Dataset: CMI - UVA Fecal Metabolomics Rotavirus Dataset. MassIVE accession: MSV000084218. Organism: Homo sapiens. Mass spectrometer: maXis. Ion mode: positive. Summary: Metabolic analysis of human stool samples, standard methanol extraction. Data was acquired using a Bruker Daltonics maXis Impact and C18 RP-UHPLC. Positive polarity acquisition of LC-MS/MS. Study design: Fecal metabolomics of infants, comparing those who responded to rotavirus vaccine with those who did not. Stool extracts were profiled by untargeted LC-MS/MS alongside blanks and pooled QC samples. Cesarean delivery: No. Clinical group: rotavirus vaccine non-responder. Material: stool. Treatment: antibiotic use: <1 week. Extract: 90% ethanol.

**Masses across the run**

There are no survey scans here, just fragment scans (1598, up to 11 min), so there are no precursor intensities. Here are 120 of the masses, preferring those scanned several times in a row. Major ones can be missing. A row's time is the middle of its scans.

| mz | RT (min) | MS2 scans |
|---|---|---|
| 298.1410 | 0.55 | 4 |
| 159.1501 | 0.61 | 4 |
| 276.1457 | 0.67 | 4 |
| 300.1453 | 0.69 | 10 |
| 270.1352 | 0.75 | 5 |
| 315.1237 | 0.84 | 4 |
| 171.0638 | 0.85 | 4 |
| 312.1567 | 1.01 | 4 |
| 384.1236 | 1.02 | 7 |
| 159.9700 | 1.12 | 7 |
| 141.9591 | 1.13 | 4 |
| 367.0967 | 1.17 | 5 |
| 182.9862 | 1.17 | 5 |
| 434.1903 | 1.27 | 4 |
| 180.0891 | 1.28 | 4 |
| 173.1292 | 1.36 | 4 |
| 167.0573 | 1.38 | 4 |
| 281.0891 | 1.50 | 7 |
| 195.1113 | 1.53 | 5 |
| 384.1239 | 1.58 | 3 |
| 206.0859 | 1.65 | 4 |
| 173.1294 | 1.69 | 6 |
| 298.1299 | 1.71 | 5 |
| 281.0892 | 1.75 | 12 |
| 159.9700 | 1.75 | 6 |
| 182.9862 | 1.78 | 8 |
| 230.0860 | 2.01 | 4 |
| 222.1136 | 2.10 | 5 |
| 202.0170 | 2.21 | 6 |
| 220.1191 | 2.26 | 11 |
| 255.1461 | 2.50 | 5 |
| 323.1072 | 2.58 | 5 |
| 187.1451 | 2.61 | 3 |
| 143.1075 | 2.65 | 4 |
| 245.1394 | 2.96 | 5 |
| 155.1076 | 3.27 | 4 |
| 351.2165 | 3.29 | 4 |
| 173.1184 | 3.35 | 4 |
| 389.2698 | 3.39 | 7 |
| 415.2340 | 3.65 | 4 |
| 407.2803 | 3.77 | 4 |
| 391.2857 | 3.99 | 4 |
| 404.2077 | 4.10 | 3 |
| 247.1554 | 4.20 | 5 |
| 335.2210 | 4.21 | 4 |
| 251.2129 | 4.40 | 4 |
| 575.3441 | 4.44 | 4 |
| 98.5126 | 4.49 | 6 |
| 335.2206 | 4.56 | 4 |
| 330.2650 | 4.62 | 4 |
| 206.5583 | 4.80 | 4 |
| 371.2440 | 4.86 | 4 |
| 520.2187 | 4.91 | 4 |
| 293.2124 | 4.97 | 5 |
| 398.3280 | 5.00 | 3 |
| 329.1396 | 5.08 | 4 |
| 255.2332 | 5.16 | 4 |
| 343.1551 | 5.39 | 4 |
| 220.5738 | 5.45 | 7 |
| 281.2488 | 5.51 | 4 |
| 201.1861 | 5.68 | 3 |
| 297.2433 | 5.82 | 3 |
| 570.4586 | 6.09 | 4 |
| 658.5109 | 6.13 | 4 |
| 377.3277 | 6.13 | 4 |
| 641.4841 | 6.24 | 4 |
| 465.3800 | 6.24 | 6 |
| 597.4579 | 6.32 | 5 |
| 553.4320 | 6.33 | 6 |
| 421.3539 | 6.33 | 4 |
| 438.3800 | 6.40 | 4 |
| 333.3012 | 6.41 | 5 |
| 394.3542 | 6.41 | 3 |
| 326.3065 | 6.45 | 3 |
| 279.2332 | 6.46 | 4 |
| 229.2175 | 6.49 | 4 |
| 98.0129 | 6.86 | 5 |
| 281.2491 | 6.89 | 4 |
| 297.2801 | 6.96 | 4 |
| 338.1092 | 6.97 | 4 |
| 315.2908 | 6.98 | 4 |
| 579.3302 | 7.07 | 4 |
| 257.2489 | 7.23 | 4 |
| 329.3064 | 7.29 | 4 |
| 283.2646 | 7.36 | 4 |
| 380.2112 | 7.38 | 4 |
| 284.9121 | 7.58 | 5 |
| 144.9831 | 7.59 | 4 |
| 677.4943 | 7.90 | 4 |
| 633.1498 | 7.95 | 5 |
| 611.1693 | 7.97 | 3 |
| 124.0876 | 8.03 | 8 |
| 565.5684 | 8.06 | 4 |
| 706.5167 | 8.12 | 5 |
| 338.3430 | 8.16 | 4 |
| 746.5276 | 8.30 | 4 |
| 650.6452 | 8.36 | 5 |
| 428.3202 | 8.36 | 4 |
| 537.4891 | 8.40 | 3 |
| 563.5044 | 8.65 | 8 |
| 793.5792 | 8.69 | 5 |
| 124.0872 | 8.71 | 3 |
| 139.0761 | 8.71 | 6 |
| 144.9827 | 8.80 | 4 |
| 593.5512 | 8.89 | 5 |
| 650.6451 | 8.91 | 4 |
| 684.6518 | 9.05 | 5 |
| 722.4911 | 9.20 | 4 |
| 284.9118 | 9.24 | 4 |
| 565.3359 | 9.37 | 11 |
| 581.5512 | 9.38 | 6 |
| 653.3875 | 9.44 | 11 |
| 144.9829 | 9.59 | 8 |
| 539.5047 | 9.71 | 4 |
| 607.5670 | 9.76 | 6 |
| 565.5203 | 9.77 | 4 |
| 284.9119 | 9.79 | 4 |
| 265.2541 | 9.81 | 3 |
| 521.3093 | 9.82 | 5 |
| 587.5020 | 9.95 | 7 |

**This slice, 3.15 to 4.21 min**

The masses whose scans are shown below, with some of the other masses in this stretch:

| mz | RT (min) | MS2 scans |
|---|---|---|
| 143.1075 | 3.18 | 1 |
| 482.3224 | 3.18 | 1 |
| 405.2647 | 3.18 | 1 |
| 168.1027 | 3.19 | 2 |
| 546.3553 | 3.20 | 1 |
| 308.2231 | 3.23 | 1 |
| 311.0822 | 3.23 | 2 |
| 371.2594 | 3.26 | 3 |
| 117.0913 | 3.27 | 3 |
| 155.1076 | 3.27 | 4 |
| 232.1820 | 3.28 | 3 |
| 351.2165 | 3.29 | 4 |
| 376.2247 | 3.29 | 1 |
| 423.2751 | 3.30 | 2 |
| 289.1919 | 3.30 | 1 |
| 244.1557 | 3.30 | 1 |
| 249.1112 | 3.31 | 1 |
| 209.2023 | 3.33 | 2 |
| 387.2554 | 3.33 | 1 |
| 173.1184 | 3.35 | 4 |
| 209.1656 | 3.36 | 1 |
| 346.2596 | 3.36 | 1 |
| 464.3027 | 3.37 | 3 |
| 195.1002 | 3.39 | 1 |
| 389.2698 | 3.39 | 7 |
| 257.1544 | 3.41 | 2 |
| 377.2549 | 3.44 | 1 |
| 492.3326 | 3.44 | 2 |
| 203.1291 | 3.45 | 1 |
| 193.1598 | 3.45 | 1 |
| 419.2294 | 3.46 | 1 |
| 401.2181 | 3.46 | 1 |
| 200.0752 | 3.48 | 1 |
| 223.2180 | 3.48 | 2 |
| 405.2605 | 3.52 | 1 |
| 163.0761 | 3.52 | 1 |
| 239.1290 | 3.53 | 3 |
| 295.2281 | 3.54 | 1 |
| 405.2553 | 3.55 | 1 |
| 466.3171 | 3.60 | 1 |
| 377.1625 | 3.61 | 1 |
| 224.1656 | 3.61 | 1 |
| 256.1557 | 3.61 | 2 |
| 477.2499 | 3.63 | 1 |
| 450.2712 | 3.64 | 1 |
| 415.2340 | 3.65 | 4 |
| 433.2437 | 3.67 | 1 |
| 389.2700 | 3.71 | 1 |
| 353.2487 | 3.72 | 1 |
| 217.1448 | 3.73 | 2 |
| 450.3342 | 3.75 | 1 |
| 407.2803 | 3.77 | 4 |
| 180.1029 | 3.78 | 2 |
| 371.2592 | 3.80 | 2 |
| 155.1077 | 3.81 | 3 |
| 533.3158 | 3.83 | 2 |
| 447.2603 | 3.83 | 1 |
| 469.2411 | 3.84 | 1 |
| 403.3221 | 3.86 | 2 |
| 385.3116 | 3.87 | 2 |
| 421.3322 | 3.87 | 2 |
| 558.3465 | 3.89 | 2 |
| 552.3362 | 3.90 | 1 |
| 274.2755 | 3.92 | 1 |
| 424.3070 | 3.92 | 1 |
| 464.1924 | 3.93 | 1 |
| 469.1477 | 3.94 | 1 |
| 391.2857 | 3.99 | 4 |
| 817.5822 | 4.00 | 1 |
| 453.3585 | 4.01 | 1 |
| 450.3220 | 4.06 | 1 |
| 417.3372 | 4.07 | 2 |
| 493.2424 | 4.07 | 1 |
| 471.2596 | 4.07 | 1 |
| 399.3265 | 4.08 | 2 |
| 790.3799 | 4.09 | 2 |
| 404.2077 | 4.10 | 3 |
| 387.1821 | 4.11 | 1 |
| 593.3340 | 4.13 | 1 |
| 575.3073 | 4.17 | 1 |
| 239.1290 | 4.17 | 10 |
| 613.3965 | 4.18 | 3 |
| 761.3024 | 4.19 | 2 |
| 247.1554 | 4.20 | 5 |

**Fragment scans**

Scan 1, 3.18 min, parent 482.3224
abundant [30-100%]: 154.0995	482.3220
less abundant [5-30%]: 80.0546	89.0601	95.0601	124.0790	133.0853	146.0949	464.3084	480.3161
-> By mass alone: 95.0601 C5H7N2+, 89.0601 C4H9O2+.

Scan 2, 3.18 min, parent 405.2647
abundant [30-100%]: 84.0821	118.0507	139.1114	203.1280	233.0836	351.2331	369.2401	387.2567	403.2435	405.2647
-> Precursor loses 3 H2O to 351.2331. By mass alone: 118.0507 C4H8NO3+.

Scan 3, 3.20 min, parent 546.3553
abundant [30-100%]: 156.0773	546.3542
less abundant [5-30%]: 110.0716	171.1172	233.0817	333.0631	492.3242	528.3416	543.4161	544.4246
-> Ion C30H48N3O6+, likely [M+H]+ of C30H47N3O6; structure open. (p = 0.78). Likely class: Steroids and steroid derivatives.
Annotated peaks:
- m/z 110.0716 C5H8N3+
- m/z 156.0773 C6H10N3O2+
- m/z 171.1172 C13H15+
- m/z 233.0817 C13H13O4+
- m/z 492.3242 C30H42N3O3+ (3 H2O lost)
- m/z 546.3542 C30H48N3O6+ precursor

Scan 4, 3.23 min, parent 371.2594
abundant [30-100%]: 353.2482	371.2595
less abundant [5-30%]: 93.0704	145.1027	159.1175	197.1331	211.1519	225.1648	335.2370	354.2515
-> The ion is C24H35O3+. (p = 1.00).
Annotated peaks:
- m/z 93.0704 C7H9+
- m/z 159.1175 C12H15+
- m/z 197.1331 C15H17+ (C9H18O3 lost)
- m/z 225.1648 C17H21+ (C7H14O3 lost)
- m/z 335.2370 C24H31O+ (2 H2O lost)
- m/z 353.2482 C24H33O2+ (H2O lost)
- m/z 371.2595 C24H35O3+ precursor

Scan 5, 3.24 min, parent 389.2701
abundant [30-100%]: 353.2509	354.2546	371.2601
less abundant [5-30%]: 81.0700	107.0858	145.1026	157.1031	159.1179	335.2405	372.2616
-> The ion is C24H37O4+. (p = 1.00).
Candidates, with the chance of each:
- 3beta-Hydroxy-11-oxo-5beta-chol-8-en-24-oic Acid, CC(CCC(=O)O)C1CCC2C3=C(C(=O)CC21C)C1(C)CCC(O)CC1CC3 as [M+H]+ 0.04
- 3,12-Diketocholanic acid, CC(CCC(=O)O)C1CCC2C3CCC4CC(=O)CCC4(C)C3CC(=O)C12C as [M+H]+ 0.04
- 3beta,7alpha,12alpha-Trihydroxychol-5-en-24-oic Acid, CC(CCC(=O)O)C1CCC2C3C(O)C=C4CC(O)CCC4(C)C3CC(O)C12C as [M+H-H2O]+ 0.03
- something else 0.89
Annotated peaks:
- m/z 81.0700 C6H9+
- m/z 107.0858 C8H11+
- m/z 145.1026 C11H13+
- m/z 159.1179 C12H15+
- m/z 371.2601 C24H35O3+ (H2O lost)

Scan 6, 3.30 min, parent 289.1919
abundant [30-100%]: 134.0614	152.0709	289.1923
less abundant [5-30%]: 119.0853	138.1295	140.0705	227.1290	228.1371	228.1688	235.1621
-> Ion C17H25N2O2+, likely [M+H]+ of C17H24N2O2; structure open. (p = 0.88).
Candidates for C17H24N2O2 [M+H]+, with the chance of each:
- C=CCC1CC=CC(C)N1Cc1c(CO)cnc(C)c1O 0.24
- something else 0.76
Annotated peaks:
- m/z 119.0853 C9H11+ (C8H14N2O2 lost)
- m/z 134.0614 C8H8NO+ (C9H17NO lost)
- m/z 140.0705 C7H10NO2+ (C10H15N lost)
- m/z 152.0709 C8H10NO2+ (C9H15N lost)
- m/z 289.1923 C17H25N2O2+ precursor

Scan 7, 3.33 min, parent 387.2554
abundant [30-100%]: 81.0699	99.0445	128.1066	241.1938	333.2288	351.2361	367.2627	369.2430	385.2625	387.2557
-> Precursor loses H2O to 369.2430. By mass alone: 99.0445 C5H7O2+, 81.0699 C6H9+.

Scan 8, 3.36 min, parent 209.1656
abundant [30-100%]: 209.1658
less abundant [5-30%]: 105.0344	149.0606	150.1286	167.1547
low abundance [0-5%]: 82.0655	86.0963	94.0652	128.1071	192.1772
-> Best ion formula, uncertain: C12H21N2O+. This spectrum alone may not be enough to confirm it. (p = 0.82).
Annotated peaks:
- m/z 82.0655 C5H8N+ (C7H13NO lost)
- m/z 86.0963 C5H12N+ (C7H9NO lost)
- m/z 94.0652 C6H8N+ (C6H13NO lost)
- m/z 105.0344 C7H5O+
- m/z 128.1071 C7H14NO+ (C5H7N lost)
- m/z 150.1286 C10H16N+ (C2H5NO lost)
- m/z 167.1547 C10H19N2+ (C2H2O lost)
- m/z 209.1658 C12H21N2O+ precursor

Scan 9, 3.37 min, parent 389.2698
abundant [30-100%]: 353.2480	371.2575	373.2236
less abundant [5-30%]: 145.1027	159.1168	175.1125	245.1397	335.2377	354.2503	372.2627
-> The ion is C24H37O4+. (p = 1.00). Likely class: Steroids and steroid derivatives.
Candidates, with the chance of each:
- 3,12-Diketocholanic acid, CC(CCC(=O)O)C1CCC2C3CCC4CC(=O)CCC4(C)C3CC(=O)C12C as [M+H]+ 0.07
- 7-Ketodeoxycholic acid, CC(CCC(=O)O)C1CCC2C3C(=O)CC4CC(O)CCC4(C)C3CC(O)C12C as [M+H-H2O]+ 0.06
- CC(CCC(=O)O)C1CCC2C3C(O)C(O)C4CC(O)CCC4(C)C3CC(O)C12C as [M+H-2H2O]+ 0.04
- something else 0.83
Annotated peaks:
- m/z 159.1168 C12H15+
- m/z 175.1125 C12H15O+
- m/z 335.2377 C24H31O+ (3 H2O lost)
- m/z 353.2480 C24H33O2+ (2 H2O lost)
- m/z 371.2575 C24H35O3+ (H2O lost)

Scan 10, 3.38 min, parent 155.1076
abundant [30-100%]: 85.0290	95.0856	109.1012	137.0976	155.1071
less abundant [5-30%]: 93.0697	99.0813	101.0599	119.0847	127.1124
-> Ion C9H15O2+, likely [M+H]+ of C9H14O2; structure open. (p = 0.91).
Candidates for C9H14O2 [M+H]+, with the chance of each:
- 5-pent-1-enyloxolan-2-one, CCCC=CC1CCC(=O)O1 0.14
- 5-(3-methylbut-1-enyl)oxolan-2-one, CC(C)C=CC1CCC(=O)O1 0.04
- something else 0.82
Annotated peaks:
- m/z 85.0290 C4H5O2+ (C5H10 lost)
- m/z 93.0697 C7H9+ (C2H6O2 lost)
- m/z 95.0856 C7H11+ (C2H4O2 lost)
- m/z 99.0813 C6H11O+ (C3H4O lost)
- m/z 101.0599 C5H9O2+ (C4H6 lost)
- m/z 109.1012 C8H13+ (CH2O2 lost)
- m/z 127.1124 C8H15O+ (CO lost)
- m/z 155.1071 C9H15O2+ precursor

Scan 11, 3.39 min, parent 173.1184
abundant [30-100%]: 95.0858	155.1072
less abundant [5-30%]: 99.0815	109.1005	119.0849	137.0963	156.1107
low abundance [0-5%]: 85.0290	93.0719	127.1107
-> Ion C9H17O3+, likely [M+H]+ of C9H16O3; structure open. (p = 0.97).
Candidates for C9H16O3 [M+H]+, with the chance of each:
- 4-oxononanoic acid, CCCCCC(=O)CCC(=O)O 0.20
- 6-(2-hydroxybutyl)oxan-2-one, CCC(O)CC1CCCC(=O)O1 0.06
- something else 0.74
Annotated peaks:
- m/z 85.0290 C4H5O2+ (C5H12O lost)
- m/z 95.0858 C7H11+ (C2H6O3 lost)
- m/z 99.0815 C6H11O+ (C3H6O2 lost)
- m/z 137.0963 C9H13O+ (2 H2O lost)
- m/z 155.1072 C9H15O2+ (H2O lost)

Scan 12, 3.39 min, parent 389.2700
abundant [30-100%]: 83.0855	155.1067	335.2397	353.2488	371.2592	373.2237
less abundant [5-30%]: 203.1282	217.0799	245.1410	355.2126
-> The ion is C24H37O4+. (p = 0.98). Likely class: Steroids and steroid derivatives.
Candidates, with the chance of each:
- 3,12-Diketocholanic acid, CC(CCC(=O)O)C1CCC2C3CCC4CC(=O)CCC4(C)C3CC(=O)C12C as [M+H]+ 0.25
- 7-Ketodeoxycholic acid, CC(CCC(=O)O)C1CCC2C3C(=O)CC4CC(O)CCC4(C)C3CC(O)C12C as [M+H-H2O]+ 0.09
- 7,12-Dioxo-5beta-cholan-24-oic acid, CC(CCC(=O)O)C1CCC2C3C(=O)CC4CCCCC4(C)C3CC(=O)C12C as [M+H]+ 0.03
- something else 0.63
Annotated peaks:
- m/z 83.0855 C6H11+
- m/z 155.1067 C9H15O2+
- m/z 203.1282 C10H19O4+ (C14H18 lost)
- m/z 335.2397 C24H31O+ (3 H2O lost)
- m/z 353.2488 C24H33O2+ (2 H2O lost)
- m/z 371.2592 C24H35O3+ (H2O lost)

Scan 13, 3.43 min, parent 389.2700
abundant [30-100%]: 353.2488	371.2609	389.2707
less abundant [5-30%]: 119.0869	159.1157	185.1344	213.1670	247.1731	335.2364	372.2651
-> The ion is C24H37O4+. (p = 1.00). Likely class: Steroids and steroid derivatives.
Annotated peaks:
- m/z 119.0869 C9H11+
- m/z 335.2364 C24H31O+ (3 H2O lost)
- m/z 353.2488 C24H33O2+ (2 H2O lost)
- m/z 371.2609 C24H35O3+ (H2O lost)
- m/z 389.2707 C24H37O4+ precursor

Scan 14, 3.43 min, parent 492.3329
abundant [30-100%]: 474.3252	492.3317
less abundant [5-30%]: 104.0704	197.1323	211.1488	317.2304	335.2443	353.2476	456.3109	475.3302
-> The ion is C28H46NO6+. (p = 0.98). Likely class: Steroids and steroid derivatives.
Annotated peaks:
- m/z 104.0704 C4H10NO2+
- m/z 197.1323 C15H17+
- m/z 211.1488 C16H19+
- m/z 335.2443 C17H35O6+ (C11H11N lost)
- m/z 456.3109 C28H42NO4+ (2 H2O lost)
- m/z 474.3252 C28H44NO5+ (H2O lost)
- m/z 492.3317 C28H46NO6+ precursor

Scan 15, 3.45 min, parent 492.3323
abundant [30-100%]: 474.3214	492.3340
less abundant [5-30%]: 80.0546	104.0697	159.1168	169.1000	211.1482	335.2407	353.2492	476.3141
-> The ion is C28H46NO6+. A better scan would help confirm this.

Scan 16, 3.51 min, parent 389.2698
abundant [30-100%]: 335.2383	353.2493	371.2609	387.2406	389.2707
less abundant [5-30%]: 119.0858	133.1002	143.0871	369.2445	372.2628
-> The ion is C24H37O4+. (p = 1.00).
Candidates for C24H36O4 [M+H]+, with the chance of each:
- 3,12-Diketocholanic acid, CC(CCC(=O)O)C1CCC2C3CCC4CC(=O)CCC4(C)C3CC(=O)C12C 0.10
- something else 0.90
Annotated peaks:
- m/z 119.0858 C9H11+
- m/z 335.2383 C24H31O+ (3 H2O lost)
- m/z 353.2493 C24H33O2+ (2 H2O lost)
- m/z 371.2609 C24H35O3+ (H2O lost)
- m/z 389.2707 C24H37O4+ precursor

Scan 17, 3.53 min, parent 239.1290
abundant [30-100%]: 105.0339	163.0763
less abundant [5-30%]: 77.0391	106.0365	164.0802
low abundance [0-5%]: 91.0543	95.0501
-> Ion C13H19O4+, likely [M+H]+ of C13H18O4; structure open. (p = 1.00). Likely class: Benzene and substituted derivatives.
Annotated peaks:
- m/z 77.0391 C6H5+ (C7H14O4 lost)
- m/z 105.0339 C7H5O+ (C6H14O3 lost)
- m/z 163.0763 C10H11O2+ (C3H8O2 lost)

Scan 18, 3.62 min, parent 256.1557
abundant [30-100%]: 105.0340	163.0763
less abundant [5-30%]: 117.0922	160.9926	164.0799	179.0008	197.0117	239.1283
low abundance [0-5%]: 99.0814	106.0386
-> Ion C13H22NO4+, likely [M+NH4]+ of C13H18O4; structure open. (p = 1.00). Likely class: Benzene and substituted derivatives.
Candidates for C13H18O4 [M+NH4]+, with the chance of each:
- 1-(2-hydroxypropoxy)propan-2-yl benzoate, CC(O)COCC(C)OC(=O)c1ccccc1 0.28
- 1-(1-hydroxypropan-2-yloxy)propan-2-yl benzoate, CC(CO)OCC(C)OC(=O)c1ccccc1 0.09
- 2-(2-hydroxypropoxy)propyl benzoate, CC(O)COC(C)COC(=O)c1ccccc1 0.07
- 2-(1-hydroxypropan-2-yloxy)propyl benzoate, CC(CO)OC(C)COC(=O)c1ccccc1 0.03
- something else 0.53
Annotated peaks:
- m/z 99.0814 C6H11O+ (C7H11NO3 lost)
- m/z 105.0340 C7H5O+
- m/z 117.0922 C6H13O2+ (C7H9NO2 lost)
- m/z 163.0763 C10H11O2+
- m/z 239.1283 C13H19O4+ (NH3 lost)

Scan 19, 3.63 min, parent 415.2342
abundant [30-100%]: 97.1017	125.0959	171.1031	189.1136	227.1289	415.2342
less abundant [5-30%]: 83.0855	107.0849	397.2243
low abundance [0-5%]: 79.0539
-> The ion is C21H35O8+. (p = 0.96).
Annotated peaks:
- m/z 79.0539 C6H7+
- m/z 83.0855 C6H11+
- m/z 97.1017 C7H13+
- m/z 107.0849 C8H11+
- m/z 125.0959 C8H13O+
- m/z 171.1031 C9H15O3+
- m/z 189.1136 C9H17O4+
- m/z 227.1289 C12H19O4+ (C9H16O4 lost)
- m/z 397.2243 C21H33O7+ (H2O lost)
- m/z 415.2342 C21H35O8+ precursor

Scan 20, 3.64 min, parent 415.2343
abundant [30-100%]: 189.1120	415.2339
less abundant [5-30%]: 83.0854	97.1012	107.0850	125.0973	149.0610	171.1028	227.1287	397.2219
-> The ion is C21H35O8+. (p = 0.96).
Annotated peaks:
- m/z 83.0854 C6H11+
- m/z 97.1012 C7H13+
- m/z 107.0850 C8H11+
- m/z 125.0973 C8H13O+
- m/z 149.0610 C9H9O2+
- m/z 171.1028 C9H15O3+
- m/z 189.1120 C9H17O4+
- m/z 227.1287 C12H19O4+ (C9H16O4 lost)
- m/z 397.2219 C21H33O7+ (H2O lost)
- m/z 415.2339 C21H35O8+ precursor

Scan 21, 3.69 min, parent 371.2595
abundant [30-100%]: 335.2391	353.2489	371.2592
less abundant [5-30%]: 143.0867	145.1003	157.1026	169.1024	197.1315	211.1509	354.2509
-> The ion is C24H35O3+. (p = 1.00). Likely class: Steroids and steroid derivatives.
Annotated peaks:
- m/z 143.0867 C11H11+
- m/z 157.1026 C12H13+
- m/z 169.1024 C13H13+
- m/z 335.2391 C24H31O+ (2 H2O lost)
- m/z 353.2489 C24H33O2+ (H2O lost)
- m/z 371.2592 C24H35O3+ precursor

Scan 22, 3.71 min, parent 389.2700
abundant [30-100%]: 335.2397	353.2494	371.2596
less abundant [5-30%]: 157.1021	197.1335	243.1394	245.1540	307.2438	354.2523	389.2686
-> The ion is C24H37O4+. (p = 1.00).
Annotated peaks:
- m/z 157.1021 C12H13+
- m/z 197.1335 C15H17+ (C9H20O4 lost)
- m/z 243.1394 C16H19O2+ (C8H18O2 lost)
- m/z 245.1540 C16H21O2+ (C8H16O2 lost)
- m/z 307.2438 C23H31+
- m/z 335.2397 C24H31O+ (3 H2O lost)
- m/z 353.2494 C24H33O2+ (2 H2O lost)
- m/z 371.2596 C24H35O3+ (H2O lost)
- m/z 389.2686 C24H37O4+ precursor

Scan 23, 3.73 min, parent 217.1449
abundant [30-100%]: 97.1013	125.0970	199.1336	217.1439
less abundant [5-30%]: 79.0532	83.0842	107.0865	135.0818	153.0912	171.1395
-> The ion is C11H21O4+. (p = 1.00).
Annotated peaks:
- m/z 97.1013 C7H13+ (C4H8O4 lost)
- m/z 107.0865 C8H11+
- m/z 125.0970 C8H13O+ (C3H8O3 lost)
- m/z 135.0818 C9H11O+
- m/z 153.0912 C9H13O2+
- m/z 171.1395 C10H19O2+ (CH2O2 lost)
- m/z 199.1336 C11H19O3+ (H2O lost)
- m/z 217.1439 C11H21O4+ precursor

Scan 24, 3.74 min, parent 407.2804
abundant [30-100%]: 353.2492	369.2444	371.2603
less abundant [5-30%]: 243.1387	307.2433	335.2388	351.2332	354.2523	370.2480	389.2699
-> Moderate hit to 3-alpha-7-beta-12-keto, CC(CCC(=O)O)C1CCC2C3C(O)CC4CC(O)CCC4(C)C3CC(=O)C12C; C24H38O5 as [M+H]+. The formula is firmer than the structure. Belongs to Lipids and lipid-like molecules / Steroids and steroid derivatives.
Annotated peaks:
- m/z 307.2433 C23H31+
- m/z 335.2388 C24H31O+
- m/z 353.2492 C24H33O2+ (3 H2O lost)
- m/z 371.2603 C24H35O3+ (2 H2O lost)
- m/z 389.2699 C24H37O4+ (H2O lost)

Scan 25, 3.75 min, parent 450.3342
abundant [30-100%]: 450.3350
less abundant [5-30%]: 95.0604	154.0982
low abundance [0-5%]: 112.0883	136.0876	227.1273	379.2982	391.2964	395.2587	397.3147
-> Best ion formula, uncertain: C25H44N3O4+. (p = 0.67).
Annotated peaks:
- m/z 95.0604 C5H7N2+
- m/z 136.0876 C7H10N3+
- m/z 154.0982 C7H12N3O+
- m/z 379.2982 C22H39N2O3+ (C3H5NO lost)
- m/z 391.2964 C23H39N2O3+ (C2H5NO lost)
- m/z 450.3350 C25H44N3O4+ precursor

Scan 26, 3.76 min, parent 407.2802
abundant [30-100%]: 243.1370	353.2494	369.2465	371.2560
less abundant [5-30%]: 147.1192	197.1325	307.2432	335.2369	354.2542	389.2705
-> The ion is C24H39O5+. (p = 1.00). Likely class: Steroids and steroid derivatives.
Candidates for C24H38O5 [M+H]+, with the chance of each:
- 3-alpha-7-beta-12-keto, CC(CCC(=O)O)C1CCC2C3C(O)CC4CC(O)CCC4(C)C3CC(=O)C12C 0.12
- 7-Ketodeoxycholic acid, CC(CCC(=O)O)C1CCC2C3C(=O)CC4CC(O)CCC4(C)C3CC(O)C12C 0.04
- CC(CCC(=O)O)C1CCC2C3C(O)CC4CC(O)CCC4(C)C3C(=O)CC12C 0.04
- something else 0.80
Annotated peaks:
- m/z 197.1325 C15H17+
- m/z 307.2432 C23H31+
- m/z 335.2369 C24H31O+
- m/z 353.2494 C24H33O2+ (3 H2O lost)
- m/z 389.2705 C24H37O4+ (H2O lost)

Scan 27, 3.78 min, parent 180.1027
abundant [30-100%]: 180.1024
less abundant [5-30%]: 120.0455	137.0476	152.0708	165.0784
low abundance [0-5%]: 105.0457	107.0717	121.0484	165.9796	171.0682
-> [M+H]+ of C10H13NO2; best candidate, uncertain: ethyl 4-(methylamino)benzoate, CCOC(=O)c1ccc(NC)cc1. (p = 0.56). Likely class: Benzene and substituted derivatives. A better scan would help confirm this.
Candidates for C10H13NO2 [M+H]+, with the chance of each:
- ethyl 4-(methylamino)benzoate, CCOC(=O)c1ccc(NC)cc1 0.56
- something else 0.44
Annotated peaks:
- m/z 120.0455 C7H6NO+ (C3H8O lost)
- m/z 137.0476 C7H7NO2+•
- m/z 152.0708 C8H10NO2+ (C2H4 lost)
- m/z 165.0784 C9H11NO2+•
- m/z 180.1024 C10H14NO2+ precursor

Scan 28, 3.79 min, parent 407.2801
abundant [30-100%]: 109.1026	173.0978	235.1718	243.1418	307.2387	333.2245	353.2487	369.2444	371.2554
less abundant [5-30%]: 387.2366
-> Tentatively 7-Ketodeoxycholic acid, CC(CCC(=O)O)C1CCC2C3C(=O)CC4CC(O)CCC4(C)C3CC(O)C12C or a related isomer (C24H38O5, [M+H]+).

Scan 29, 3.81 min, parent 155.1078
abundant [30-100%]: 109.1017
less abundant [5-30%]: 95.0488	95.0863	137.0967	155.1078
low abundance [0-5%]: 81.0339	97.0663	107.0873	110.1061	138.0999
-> Ion C9H15O2+, likely [M+H]+ of C9H14O2; structure open. (p = 0.96).
Candidates for C9H14O2 [M+H]+, with the chance of each:
- 2-nonen-4-olide, CCCCCC1C=CC(=O)O1 0.43
- 2-butan-2-yl-2,3-dihydropyran-6-one, CCC(C)C1CC=CC(=O)O1 0.05
- 2-butyl-3-methyl-2H-furan-5-one, CCCCC1OC(=O)C=C1C 0.03
- something else 0.49
Annotated peaks:
- m/z 81.0339 C5H5O+ (C4H10O lost)
- m/z 95.0488 C6H7O+ (C3H8O lost)
- m/z 95.0863 C7H11+ (C2H4O2 lost)
- m/z 109.1017 C8H13+ (CH2O2 lost)
- m/z 137.0967 C9H13O+ (H2O lost)
- m/z 155.1078 C9H15O2+ precursor

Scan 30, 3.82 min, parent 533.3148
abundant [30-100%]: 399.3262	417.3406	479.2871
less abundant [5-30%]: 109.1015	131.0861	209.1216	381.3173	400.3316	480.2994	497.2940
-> Best ion formula, uncertain: C27H49O8S+. A better scan would help confirm this.

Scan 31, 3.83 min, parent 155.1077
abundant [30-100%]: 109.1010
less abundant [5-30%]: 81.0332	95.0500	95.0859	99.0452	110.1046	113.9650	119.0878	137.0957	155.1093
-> Ion C9H15O2+, likely [M+H]+ of C9H14O2; structure open. (p = 0.95).
Candidates for C9H14O2 [M+H]+, with the chance of each:
- 2-nonen-4-olide, CCCCCC1C=CC(=O)O1 0.43
- 2-butan-2-yl-2,3-dihydropyran-6-one, CCC(C)C1CC=CC(=O)O1 0.05
- 2-butyl-3-methyl-2H-furan-5-one, CCCCC1OC(=O)C=C1C 0.03
- something else 0.49
Annotated peaks:
- m/z 81.0332 C5H5O+ (C4H10O lost)
- m/z 95.0500 C6H7O+ (C3H8O lost)
- m/z 95.0859 C7H11+ (C2H4O2 lost)
- m/z 99.0452 C5H7O2+ (C4H8 lost)
- m/z 109.1010 C8H13+ (CH2O2 lost)
- m/z 137.0957 C9H13O+ (H2O lost)

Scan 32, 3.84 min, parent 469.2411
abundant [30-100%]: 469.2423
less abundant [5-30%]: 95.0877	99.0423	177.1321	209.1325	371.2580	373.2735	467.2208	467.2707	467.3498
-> Best ion formula, uncertain: C22H38NaO9+. Another ion of the same compound would help confirm this.

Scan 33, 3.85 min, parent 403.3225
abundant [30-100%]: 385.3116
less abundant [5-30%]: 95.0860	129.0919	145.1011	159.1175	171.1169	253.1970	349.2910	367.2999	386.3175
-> The ion is C26H43O3+. (p = 0.99). Likely class: Steroids and steroid derivatives.
Annotated peaks:
- m/z 95.0860 C7H11+
- m/z 129.0919 C7H13O2+
- m/z 145.1011 C11H13+
- m/z 159.1175 C12H15+
- m/z 171.1169 C13H15+
- m/z 349.2910 C26H37+ (3 H2O lost)
- m/z 367.2999 C26H39O+ (2 H2O lost)
- m/z 385.3116 C26H41O2+ (H2O lost)

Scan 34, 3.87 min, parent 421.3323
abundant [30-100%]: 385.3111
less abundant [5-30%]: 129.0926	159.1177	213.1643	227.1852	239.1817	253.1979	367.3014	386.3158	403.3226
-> The ion is C26H45O4+. (p = 1.00).
Annotated peaks:
- m/z 159.1177 C12H15+
- m/z 213.1643 C16H21+
- m/z 367.3014 C26H39O+ (3 H2O lost)
- m/z 385.3111 C26H41O2+ (2 H2O lost)
- m/z 403.3226 C26H43O3+ (H2O lost)

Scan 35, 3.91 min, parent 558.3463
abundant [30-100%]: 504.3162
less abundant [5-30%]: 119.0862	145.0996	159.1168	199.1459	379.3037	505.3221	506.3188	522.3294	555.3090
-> Ion C29H52NO7S+, likely [M+H]+ of C29H51NO7S; structure open. (p = 0.80). Likely class: Steroids and steroid derivatives.
Candidates for C29H51NO7S [M+H]+, with the chance of each:
- CC(CCCC(C)C1CCC2C3C(O)CC4CC(O)CCC4(C)C3CC(O)C12C)C(=O)NCCS(=O)(=O)O 0.40
- CC(CCCC(C)C1CCC2C3C(O)CC4CC(O)CC(O)C4(C)C3CCC12C)C(=O)NCCS(=O)(=O)O 0.06
- something else 0.54
Annotated peaks:
- m/z 119.0862 C9H11+
- m/z 159.1168 C12H15+
- m/z 379.3037 C24H43OS+ (C5H9NO6 lost)
- m/z 504.3162 C29H46NO4S+ (3 H2O lost)
- m/z 522.3294 C29H48NO5S+ (2 H2O lost)

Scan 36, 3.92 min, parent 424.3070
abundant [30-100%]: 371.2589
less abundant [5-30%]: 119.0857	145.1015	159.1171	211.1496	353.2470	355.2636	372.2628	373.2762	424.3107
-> Likely 3-Dehydrocholic acid, CC(CCC(=O)O)C1CCC2C3C(O)CC4CC(=O)CCC4(C)C3CC(O)C12C or a close isomer (C24H38O5, [M+NH4]+). (p = 0.84). Likely class: Steroids and steroid derivatives.
Candidates for C24H38O5 [M+NH4]+, with the chance of each:
- 3-Dehydrocholic acid, CC(CCC(=O)O)C1CCC2C3C(O)CC4CC(=O)CCC4(C)C3CC(O)C12C 0.37
- something else 0.63
Annotated peaks:
- m/z 119.0857 C9H11+
- m/z 145.1015 C11H13+
- m/z 159.1171 C12H15+
- m/z 211.1496 C16H19+
- m/z 353.2470 C24H33O2+
- m/z 371.2589 C24H35O3+ (2 H2O + NH3 lost)
- m/z 424.3107 C24H42NO5+ precursor

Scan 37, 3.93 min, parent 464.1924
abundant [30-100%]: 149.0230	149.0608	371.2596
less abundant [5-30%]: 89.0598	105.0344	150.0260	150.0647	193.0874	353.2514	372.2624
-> Ion C23H30NO9+, likely [M+NH4]+ of C23H26O9; structure open. A better scan would help confirm this. (p = 0.87).
Candidates for C23H26O9 [M+NH4]+, with the chance of each:
- O=C(OCCOCCOC(=O)c1ccccc1C(=O)OCCOCCO)c1ccccc1 (in silico) 0.18
- something else 0.82
Annotated peaks:
- m/z 89.0598 C4H9O2+
- m/z 105.0344 C7H5O+
- m/z 149.0230 C8H5O3+
- m/z 149.0608 C9H9O2+
- m/z 193.0874 C11H13O3+

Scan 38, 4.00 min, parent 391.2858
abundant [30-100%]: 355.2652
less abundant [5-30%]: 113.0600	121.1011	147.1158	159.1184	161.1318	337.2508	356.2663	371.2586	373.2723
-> The ion is C24H39O4+. (p = 1.00). Likely class: Steroids and steroid derivatives.
Annotated peaks:
- m/z 113.0600 C6H9O2+
- m/z 121.1011 C9H13+
- m/z 355.2652 C24H35O2+ (2 H2O lost)

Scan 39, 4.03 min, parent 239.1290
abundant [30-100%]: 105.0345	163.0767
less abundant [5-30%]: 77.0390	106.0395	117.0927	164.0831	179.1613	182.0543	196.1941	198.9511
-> Ion C13H19O4+, likely [M+H]+ of C13H18O4; structure open. (p = 0.93).
Candidates for C13H18O4 [M+H]+, with the chance of each:
- 1-(2-hydroxypropoxy)propan-2-yl benzoate, CC(O)COCC(C)OC(=O)c1ccccc1 0.31
- 1-(1-hydroxypropan-2-yloxy)propan-2-yl benzoate, CC(CO)OCC(C)OC(=O)c1ccccc1 0.05
- something else 0.64
Annotated peaks:
- m/z 77.0390 C6H5+ (C7H14O4 lost)
- m/z 105.0345 C7H5O+ (C6H14O3 lost)
- m/z 163.0767 C10H11O2+ (C3H8O2 lost)
- m/z 164.0831 C10H12O2+•

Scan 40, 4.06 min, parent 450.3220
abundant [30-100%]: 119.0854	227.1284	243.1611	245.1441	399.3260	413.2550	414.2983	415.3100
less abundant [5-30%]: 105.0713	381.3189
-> Best ion formula, uncertain: C26H44NO5+.

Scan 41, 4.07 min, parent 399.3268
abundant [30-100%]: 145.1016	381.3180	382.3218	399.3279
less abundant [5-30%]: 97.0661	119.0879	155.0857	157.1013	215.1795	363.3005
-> The ion is C27H43O2+. (p = 0.99). Likely class: Steroids and steroid derivatives.
Annotated peaks:
- m/z 97.0661 C6H9O+
- m/z 145.1016 C11H13+
- m/z 155.0857 C12H11+
- m/z 157.1013 C12H13+
- m/z 215.1795 C16H23+ (C11H20O2 lost)
- m/z 381.3180 C27H41O+ (H2O lost)
- m/z 399.3279 C27H43O2+ precursor

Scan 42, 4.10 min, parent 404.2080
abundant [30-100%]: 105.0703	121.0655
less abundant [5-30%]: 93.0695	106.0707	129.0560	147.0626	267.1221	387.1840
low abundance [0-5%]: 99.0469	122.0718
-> Ion C22H30NO6+, likely [M+NH4]+ of C22H26O6; structure open. (p = 0.93).
Candidates for C22H26O6 [M+NH4]+, with the chance of each:
- Cc1ccc(C2OC3COC(c4ccc(C)cc4)OC3C(C(O)CO)O2)cc1 0.47
- Cc1ccc(C2OCC(C(O)C(O)C3COC(c4ccc(C)cc4)O3)O2)cc1 0.09
- Cc1ccccc1C1OC2COC(c3ccccc3C)OC2C(C(O)CO)O1 0.04
- Cc1ccc(C2OCC(C3OC(c4ccc(C)cc4)OC3C(O)CO)O2)cc1 0.03
- something else 0.37
Annotated peaks:
- m/z 93.0695 C7H9+
- m/z 105.0703 C8H9+
- m/z 121.0655 C8H9O+
- m/z 129.0560 C6H9O3+
- m/z 267.1221 C14H19O5+ (C8H11NO lost)

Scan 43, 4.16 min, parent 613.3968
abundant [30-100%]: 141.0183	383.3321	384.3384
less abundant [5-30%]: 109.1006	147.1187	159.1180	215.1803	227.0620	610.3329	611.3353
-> The ion is C33H57O10+. (p = 0.98). Likely class: Steroids and steroid derivatives.
Candidates for C33H56O10 [M+H]+, with the chance of each:
- cholestane-3,7,12,25-tetrol-3-glucuronide, CC(CCCC(C)(C)O)C1CCC2C3C(O)CC4CC(OC5OC(C(=O)O)C(O)C(O)C5O)CCC4(C)C3CC(O)C12C 0.21
- something else 0.79
Annotated peaks:
- m/z 109.1006 C8H13+
- m/z 141.0183 C6H5O4+
- m/z 159.1180 C12H15+
- m/z 215.1803 C16H23+
- m/z 383.3321 C27H43O+
- m/z 384.3384 C27H44O+•

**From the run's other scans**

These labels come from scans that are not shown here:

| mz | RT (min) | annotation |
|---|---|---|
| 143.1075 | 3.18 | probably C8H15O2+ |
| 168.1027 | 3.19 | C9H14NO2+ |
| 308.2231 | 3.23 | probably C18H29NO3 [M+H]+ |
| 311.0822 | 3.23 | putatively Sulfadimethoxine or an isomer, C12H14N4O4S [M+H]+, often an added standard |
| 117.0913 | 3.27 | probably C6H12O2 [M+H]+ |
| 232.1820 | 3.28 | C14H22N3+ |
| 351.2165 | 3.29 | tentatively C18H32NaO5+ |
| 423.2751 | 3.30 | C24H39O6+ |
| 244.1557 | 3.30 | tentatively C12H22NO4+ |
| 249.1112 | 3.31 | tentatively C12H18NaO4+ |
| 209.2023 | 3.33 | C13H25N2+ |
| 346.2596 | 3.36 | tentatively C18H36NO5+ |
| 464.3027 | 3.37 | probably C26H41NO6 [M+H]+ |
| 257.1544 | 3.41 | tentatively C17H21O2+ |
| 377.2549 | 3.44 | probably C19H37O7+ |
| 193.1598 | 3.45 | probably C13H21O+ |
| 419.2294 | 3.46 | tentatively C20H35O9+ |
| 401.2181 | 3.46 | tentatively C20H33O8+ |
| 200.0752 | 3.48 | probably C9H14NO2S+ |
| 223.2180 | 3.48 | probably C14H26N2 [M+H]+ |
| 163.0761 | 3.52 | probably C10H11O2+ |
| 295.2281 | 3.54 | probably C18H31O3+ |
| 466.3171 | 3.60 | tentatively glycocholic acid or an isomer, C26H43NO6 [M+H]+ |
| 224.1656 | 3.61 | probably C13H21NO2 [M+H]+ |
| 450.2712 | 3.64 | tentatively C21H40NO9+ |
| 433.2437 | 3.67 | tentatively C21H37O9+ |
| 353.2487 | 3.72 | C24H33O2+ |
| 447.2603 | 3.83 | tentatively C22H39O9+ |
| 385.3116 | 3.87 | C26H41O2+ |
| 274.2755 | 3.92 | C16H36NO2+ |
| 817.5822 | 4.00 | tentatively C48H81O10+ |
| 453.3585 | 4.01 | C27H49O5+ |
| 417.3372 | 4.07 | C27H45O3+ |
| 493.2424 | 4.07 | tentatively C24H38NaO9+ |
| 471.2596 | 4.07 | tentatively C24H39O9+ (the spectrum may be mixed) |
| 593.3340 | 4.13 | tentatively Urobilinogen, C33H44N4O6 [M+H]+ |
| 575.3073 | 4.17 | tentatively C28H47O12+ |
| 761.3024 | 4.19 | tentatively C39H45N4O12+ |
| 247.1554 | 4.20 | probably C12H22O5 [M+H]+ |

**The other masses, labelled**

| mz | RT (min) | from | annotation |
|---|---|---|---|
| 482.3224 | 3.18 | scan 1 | unknown |
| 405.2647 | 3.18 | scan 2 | unknown |
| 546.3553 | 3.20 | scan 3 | probably C30H47N3O6 [M+H]+ |
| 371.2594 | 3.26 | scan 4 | C24H35O3+ |
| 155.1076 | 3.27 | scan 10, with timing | probably [M+H-H2O]+ of the molecule that gives 173.1184 (C9H16O3) |
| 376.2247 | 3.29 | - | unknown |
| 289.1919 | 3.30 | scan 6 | probably C17H24N2O2 [M+H]+ |
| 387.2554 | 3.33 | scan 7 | unknown |
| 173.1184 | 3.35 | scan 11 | probably C9H16O3 [M+H]+ |
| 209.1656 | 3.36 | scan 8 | tentatively C12H21N2O+ |
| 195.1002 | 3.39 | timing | probably [M+Na]+ of the molecule that gives 173.1184 (C9H16O3) |
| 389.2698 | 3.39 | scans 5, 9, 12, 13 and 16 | C24H37O4+ |
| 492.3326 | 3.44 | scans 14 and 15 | C28H46NO6+ |
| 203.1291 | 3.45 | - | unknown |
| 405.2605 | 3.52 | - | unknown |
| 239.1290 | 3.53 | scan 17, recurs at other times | probably C13H18O4 [M+H]+ (perhaps background, or a peak's tail) |
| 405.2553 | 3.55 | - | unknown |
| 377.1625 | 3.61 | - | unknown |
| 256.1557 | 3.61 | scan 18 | probably C13H18O4 [M+NH4]+ |
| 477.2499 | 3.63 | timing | probably [2M+H]+ of the molecule that gives 256.1557 (C13H18O4) |
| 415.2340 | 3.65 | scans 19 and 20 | C21H35O8+ |
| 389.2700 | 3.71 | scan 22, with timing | probably [M+H-H2O]+ of the molecule that gives 407.2803 (tentatively 3-alpha-7-beta-12-keto or an isomer) |
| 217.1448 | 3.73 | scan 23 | C11H21O4+ |
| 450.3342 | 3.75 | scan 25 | tentatively C25H44N3O4+ |
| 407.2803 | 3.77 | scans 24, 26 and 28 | tentatively 3-alpha-7-beta-12-keto or an isomer, C24H38O5 [M+H]+ |
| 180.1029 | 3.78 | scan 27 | tentatively ethyl 4-(methylamino)benzoate, C10H13NO2 [M+H]+ |
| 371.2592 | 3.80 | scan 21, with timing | probably [M+H-2H2O]+ of the molecule that gives 407.2803 (tentatively 3-alpha-7-beta-12-keto or an isomer) |
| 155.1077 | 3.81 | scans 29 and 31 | probably C9H14O2 [M+H]+ |
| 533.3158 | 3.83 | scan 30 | tentatively C27H49O8S+ |
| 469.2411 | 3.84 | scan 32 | tentatively C22H38NaO9+ |
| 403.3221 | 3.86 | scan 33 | C26H43O3+ |
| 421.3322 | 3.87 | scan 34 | C26H45O4+ |
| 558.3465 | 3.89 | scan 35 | probably C29H51NO7S [M+H]+ |
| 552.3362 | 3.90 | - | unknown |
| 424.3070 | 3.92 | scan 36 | likely 3-Dehydrocholic acid or an isomer, C24H38O5 [M+NH4]+ |
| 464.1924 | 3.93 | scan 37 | probably C23H26O9 [M+NH4]+ |
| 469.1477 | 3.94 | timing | probably [M+Na]+ of the molecule that gives 464.1924 (C23H26O9) |
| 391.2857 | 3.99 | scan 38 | C24H39O4+ |
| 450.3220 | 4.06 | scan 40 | tentatively C26H44NO5+ |
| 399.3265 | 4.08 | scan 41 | C27H43O2+ |
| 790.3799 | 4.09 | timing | probably [2M+NH4]+ of the molecule that gives 404.2077 (C22H26O6) |
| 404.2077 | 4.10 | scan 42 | probably C22H26O6 [M+NH4]+ |
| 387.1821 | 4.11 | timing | probably [M+H]+ of the molecule that gives 404.2077 (C22H26O6) |
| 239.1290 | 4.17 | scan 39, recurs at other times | probably C13H18O4 [M+H]+ (perhaps background, or a peak's tail) |
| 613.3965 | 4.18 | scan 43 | C33H57O10+ |

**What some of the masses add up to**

- At 3.35 min, 3 masses probably come from one molecule, C9H16O3: 173.1184 [M+H]+, 195.1002 [M+Na]+ and 155.1076 [M+H-H2O]+.
- At 3.61 min, 2 masses probably come from one molecule, C13H18O4: 256.1557 [M+NH4]+ and 477.2499 [2M+H]+.
- At 3.77 min, 3 masses probably come from one molecule, tentatively 3-alpha-7-beta-12-keto or an isomer (C24H38O5): 407.2803 [M+H]+, 389.2700 [M+H-H2O]+ and 371.2592 [M+H-2H2O]+.
- At 3.93 min, 2 masses probably come from one molecule, C23H26O9: 464.1924 [M+NH4]+ and 469.1477 [M+Na]+.
- At 4.10 min, 3 masses probably come from one molecule, C22H26O6: 404.2077 [M+NH4]+, 387.1821 [M+H]+ and 790.3799 [2M+NH4]+.